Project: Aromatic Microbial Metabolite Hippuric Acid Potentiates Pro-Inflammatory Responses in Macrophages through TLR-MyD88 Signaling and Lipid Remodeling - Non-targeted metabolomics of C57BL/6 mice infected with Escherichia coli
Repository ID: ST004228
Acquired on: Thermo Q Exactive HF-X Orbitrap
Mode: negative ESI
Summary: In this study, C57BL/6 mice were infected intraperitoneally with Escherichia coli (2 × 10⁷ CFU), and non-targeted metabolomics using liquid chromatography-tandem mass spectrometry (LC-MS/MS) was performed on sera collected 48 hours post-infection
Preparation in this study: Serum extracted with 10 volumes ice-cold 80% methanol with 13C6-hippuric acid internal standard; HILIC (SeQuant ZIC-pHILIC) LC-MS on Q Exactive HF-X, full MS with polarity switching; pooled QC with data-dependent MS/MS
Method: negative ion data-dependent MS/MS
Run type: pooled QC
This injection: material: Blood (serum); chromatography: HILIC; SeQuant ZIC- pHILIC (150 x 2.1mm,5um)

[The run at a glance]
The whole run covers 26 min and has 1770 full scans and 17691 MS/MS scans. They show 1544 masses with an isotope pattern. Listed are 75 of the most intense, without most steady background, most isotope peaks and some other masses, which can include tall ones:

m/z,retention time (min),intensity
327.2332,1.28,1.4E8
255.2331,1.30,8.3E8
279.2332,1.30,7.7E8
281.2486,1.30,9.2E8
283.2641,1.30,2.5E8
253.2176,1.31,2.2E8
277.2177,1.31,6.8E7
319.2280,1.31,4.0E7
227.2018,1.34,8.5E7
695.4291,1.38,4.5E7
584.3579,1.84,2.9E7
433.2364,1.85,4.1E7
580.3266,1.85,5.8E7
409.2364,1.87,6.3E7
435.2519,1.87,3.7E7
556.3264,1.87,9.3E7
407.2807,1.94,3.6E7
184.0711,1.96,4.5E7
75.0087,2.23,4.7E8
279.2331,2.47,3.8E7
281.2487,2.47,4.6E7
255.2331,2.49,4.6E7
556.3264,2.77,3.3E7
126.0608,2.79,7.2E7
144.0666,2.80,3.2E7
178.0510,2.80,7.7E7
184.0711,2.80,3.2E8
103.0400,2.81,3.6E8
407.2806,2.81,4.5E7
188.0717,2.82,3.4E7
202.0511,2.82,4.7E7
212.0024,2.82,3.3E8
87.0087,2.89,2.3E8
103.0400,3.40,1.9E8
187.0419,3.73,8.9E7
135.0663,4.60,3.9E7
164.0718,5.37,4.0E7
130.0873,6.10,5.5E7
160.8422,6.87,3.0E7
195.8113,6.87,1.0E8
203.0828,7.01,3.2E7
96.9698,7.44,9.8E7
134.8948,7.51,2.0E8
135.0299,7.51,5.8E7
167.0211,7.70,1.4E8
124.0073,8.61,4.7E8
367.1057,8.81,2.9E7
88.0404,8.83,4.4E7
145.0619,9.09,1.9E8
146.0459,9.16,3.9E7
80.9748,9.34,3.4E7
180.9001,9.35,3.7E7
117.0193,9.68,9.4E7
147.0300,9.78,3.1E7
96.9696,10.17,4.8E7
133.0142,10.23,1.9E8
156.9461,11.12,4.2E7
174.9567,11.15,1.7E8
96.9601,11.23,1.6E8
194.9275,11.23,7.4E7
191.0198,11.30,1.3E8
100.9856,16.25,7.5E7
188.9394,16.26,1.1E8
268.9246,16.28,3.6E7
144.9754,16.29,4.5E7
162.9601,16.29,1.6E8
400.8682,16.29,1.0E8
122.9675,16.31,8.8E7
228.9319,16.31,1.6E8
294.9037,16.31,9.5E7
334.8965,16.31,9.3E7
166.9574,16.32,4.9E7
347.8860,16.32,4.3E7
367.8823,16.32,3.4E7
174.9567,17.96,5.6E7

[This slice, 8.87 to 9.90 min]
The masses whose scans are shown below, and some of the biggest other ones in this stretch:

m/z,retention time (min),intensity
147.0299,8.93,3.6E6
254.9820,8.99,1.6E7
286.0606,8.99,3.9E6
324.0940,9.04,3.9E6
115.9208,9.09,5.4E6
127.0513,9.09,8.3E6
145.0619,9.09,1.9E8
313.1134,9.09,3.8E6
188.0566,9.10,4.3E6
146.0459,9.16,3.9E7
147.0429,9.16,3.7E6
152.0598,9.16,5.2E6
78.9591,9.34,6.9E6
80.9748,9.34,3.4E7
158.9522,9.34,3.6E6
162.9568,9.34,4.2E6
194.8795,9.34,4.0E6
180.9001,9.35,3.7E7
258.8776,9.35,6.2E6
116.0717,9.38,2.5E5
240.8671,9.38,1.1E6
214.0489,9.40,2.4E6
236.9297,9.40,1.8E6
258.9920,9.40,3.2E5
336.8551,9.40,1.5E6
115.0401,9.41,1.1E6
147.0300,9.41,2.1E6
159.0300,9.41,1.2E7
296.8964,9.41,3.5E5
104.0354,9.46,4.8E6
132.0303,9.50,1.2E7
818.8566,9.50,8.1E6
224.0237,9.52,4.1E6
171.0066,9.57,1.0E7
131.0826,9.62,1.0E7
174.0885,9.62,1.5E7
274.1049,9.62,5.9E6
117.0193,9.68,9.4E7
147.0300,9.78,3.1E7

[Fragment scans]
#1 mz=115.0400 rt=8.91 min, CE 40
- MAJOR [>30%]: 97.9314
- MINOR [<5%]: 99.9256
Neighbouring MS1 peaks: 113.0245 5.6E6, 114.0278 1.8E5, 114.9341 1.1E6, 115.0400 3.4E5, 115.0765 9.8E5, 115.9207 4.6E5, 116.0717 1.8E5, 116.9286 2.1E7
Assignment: Ion formula probably C5H7O3-. This scan alone may not settle the call. The spectrum may be mixed.

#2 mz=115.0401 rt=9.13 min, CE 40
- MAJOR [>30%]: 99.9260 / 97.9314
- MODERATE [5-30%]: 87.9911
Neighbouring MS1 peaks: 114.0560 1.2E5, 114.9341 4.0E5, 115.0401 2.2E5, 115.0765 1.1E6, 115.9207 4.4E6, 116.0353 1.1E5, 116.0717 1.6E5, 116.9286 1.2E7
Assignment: Composition C5H7O3-; not identified further. The spectrum may be mixed.

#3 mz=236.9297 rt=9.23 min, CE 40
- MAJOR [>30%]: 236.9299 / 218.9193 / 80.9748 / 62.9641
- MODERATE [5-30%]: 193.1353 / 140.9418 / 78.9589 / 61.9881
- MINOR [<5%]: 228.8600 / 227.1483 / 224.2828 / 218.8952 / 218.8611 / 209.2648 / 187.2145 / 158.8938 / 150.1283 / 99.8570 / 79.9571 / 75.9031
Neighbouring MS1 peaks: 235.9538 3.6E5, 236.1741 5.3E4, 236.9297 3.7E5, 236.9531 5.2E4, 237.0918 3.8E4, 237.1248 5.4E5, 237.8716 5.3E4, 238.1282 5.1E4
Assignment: Likely inorganic or metal-containing ion. The spectrum may be mixed.

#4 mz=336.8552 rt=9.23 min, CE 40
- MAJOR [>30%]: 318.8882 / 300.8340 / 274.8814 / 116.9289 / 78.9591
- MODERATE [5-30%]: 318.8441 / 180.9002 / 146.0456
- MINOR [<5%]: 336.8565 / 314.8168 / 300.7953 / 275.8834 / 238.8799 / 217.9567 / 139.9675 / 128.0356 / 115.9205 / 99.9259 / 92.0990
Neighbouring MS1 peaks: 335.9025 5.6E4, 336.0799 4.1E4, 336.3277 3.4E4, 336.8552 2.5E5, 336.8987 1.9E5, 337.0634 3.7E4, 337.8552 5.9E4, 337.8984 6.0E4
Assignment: Likely inorganic or metal-containing ion. The spectrum may be mixed.

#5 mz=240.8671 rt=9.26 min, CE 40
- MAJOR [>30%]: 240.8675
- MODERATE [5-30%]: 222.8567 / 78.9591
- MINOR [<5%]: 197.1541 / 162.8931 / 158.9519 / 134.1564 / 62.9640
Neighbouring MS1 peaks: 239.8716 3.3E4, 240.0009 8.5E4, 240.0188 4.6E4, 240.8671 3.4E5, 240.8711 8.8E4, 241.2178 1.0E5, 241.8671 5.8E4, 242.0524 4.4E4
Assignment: Likely inorganic or metal-containing ion.

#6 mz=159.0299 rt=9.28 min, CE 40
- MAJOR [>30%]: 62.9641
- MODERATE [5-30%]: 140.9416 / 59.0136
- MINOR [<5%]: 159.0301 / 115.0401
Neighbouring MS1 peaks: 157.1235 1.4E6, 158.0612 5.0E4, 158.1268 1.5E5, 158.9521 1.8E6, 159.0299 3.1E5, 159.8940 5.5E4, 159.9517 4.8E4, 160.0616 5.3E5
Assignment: Ion formula probably C6H7O5-. This scan alone may not settle the call. Some main peaks are unassigned, so the spectrum may be mixed. The spectrum may be mixed.

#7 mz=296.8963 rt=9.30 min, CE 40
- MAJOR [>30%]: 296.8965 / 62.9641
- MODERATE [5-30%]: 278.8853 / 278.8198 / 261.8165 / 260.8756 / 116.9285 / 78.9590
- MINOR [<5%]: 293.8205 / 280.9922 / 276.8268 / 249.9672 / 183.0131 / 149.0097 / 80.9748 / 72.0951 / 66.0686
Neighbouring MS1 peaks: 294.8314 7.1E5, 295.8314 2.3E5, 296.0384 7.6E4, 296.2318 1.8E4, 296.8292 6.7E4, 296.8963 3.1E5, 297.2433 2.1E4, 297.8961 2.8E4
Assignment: Likely inorganic or metal-containing ion.

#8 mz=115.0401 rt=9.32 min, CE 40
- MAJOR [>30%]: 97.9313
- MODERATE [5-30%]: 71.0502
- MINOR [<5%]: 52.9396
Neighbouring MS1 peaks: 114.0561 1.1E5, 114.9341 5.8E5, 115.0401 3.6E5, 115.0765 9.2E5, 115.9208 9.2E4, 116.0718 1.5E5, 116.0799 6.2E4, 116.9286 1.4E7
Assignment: Likely formula C5H8O3 ([M-H]-, ion C5H7O3-). The spectrum may be mixed.

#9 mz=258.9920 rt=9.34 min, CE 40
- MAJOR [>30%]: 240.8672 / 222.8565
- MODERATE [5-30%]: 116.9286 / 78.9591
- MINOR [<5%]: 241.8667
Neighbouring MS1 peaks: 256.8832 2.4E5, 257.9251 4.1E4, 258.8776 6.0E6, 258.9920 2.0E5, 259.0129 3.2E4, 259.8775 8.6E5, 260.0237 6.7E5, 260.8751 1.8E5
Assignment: Likely inorganic or metal-containing ion. The spectrum may be mixed.

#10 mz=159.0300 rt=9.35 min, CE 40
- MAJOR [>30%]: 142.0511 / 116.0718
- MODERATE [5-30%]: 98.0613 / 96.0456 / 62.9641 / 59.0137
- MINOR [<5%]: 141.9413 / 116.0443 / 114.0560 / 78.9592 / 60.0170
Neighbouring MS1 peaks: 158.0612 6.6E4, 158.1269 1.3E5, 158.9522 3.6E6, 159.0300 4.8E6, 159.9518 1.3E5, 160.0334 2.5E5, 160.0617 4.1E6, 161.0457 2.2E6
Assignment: Ion formula probably C6H7O5-. Some main peaks are unassigned, so the spectrum may be mixed.

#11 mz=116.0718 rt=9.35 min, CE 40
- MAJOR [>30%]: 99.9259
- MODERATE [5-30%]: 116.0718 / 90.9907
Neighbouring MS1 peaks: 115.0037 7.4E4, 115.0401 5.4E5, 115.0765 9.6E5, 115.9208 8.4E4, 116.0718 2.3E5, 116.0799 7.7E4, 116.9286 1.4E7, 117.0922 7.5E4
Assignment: Ion formula probably C5H10NO2-. This scan alone may not settle the call. Some main peaks are unassigned, so the spectrum may be mixed. The spectrum may be mixed.

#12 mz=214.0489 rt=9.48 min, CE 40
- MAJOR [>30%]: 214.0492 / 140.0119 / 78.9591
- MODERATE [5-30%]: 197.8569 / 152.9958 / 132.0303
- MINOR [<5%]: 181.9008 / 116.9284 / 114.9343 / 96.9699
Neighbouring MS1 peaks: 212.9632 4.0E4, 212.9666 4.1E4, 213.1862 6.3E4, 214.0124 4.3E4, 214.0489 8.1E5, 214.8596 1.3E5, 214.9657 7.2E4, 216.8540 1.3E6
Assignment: Composition C5H13NO6P-; not identified further. Likely class: Glycerophospholipids.
Fragment ions:
  214.0492 = C5H13NO6P- precursor
  152.9958 = C3H6O5P- (C2H7NO lost)
  140.0119 = C2H7NO4P- (C3H6O2 lost)
  78.9591 = O3P-

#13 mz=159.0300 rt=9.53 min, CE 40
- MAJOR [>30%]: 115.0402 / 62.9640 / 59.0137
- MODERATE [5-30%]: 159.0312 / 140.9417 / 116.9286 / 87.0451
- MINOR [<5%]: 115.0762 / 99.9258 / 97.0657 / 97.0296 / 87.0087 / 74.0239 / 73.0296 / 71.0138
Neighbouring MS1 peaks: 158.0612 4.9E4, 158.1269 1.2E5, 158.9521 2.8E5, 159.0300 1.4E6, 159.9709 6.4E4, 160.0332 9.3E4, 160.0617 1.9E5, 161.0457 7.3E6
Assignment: Composition C6H7O5-; not identified further. Likely class: Keto acids and derivatives.
Fragment ions:
  159.0312 = C6H7O5- precursor
  115.0402 = C5H7O3- (CO2 lost)
  87.0451 = C4H7O2- (C2O3 lost)
  71.0138 = C3H3O2- (C3H4O3 lost)
  59.0137 = C2H3O2-

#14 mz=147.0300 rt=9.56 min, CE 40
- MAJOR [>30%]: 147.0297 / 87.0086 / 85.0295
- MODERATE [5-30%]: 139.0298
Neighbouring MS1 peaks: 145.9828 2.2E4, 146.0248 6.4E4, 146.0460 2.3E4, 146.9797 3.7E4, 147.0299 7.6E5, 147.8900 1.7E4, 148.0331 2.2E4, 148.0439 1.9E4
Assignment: Composition C5H7O5-; not identified further.
Fragment ions:
  147.0297 = C5H7O5- precursor
  87.0086 = C3H3O3- (C2H4O2 lost)
  85.0295 = C4H5O2- (CH2O3 lost)

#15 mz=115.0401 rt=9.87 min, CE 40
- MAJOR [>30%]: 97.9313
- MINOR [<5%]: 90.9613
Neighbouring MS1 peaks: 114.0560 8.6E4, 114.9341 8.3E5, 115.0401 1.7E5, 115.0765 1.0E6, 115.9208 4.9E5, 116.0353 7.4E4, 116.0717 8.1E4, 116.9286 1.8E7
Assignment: This mass peaks at the same time as that of scan 13, which has this ion among its fragments, so it may be a piece formed before the scan. From this scan alone: Composition C5H7O3-; not identified further. This scan alone may not settle the call. The spectrum may be mixed.

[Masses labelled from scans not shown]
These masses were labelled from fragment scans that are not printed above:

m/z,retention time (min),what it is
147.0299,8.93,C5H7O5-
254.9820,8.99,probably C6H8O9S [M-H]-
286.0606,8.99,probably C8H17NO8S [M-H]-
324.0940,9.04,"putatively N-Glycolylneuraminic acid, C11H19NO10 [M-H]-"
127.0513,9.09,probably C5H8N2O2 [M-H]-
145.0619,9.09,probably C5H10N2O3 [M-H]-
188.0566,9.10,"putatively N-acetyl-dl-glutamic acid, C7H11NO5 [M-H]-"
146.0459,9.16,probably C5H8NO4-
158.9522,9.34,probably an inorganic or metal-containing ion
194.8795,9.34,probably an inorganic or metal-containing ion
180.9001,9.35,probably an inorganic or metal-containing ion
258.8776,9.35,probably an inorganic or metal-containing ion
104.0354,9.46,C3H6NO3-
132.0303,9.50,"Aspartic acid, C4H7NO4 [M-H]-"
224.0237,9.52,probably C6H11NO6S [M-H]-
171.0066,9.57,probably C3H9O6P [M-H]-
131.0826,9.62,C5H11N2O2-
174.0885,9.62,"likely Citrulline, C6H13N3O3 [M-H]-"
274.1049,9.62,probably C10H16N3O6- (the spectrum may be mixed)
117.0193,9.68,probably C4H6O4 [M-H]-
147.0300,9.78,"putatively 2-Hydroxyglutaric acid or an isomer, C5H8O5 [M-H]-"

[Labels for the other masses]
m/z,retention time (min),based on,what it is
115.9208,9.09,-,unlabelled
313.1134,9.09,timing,probably [2M+Na-2H]- of the molecule that gives 145.0619 (C5H10N2O3)
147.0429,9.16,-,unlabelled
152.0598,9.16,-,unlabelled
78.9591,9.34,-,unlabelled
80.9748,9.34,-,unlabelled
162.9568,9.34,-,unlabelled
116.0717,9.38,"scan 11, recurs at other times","tentatively C5H10NO2- (the spectrum may be mixed) (perhaps background, or a peak's tail)"
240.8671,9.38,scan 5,probably an inorganic or metal-containing ion
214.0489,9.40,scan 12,C5H13NO6P-
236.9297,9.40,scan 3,probably an inorganic or metal-containing ion
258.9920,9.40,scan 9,probably an inorganic or metal-containing ion
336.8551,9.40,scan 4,probably an inorganic or metal-containing ion
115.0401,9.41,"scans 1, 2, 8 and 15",probably C5H8O3 [M-H]- (the spectrum may be mixed)
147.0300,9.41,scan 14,C5H7O5-
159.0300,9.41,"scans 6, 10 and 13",tentatively C6H7O5- (the spectrum may be mixed)
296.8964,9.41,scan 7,probably an inorganic or metal-containing ion
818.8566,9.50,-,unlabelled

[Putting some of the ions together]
- At 9.09 min, 2 masses probably come from one molecule, C5H10N2O3: 145.0619 [M-H]- and 313.1134 [2M+Na-2H]-.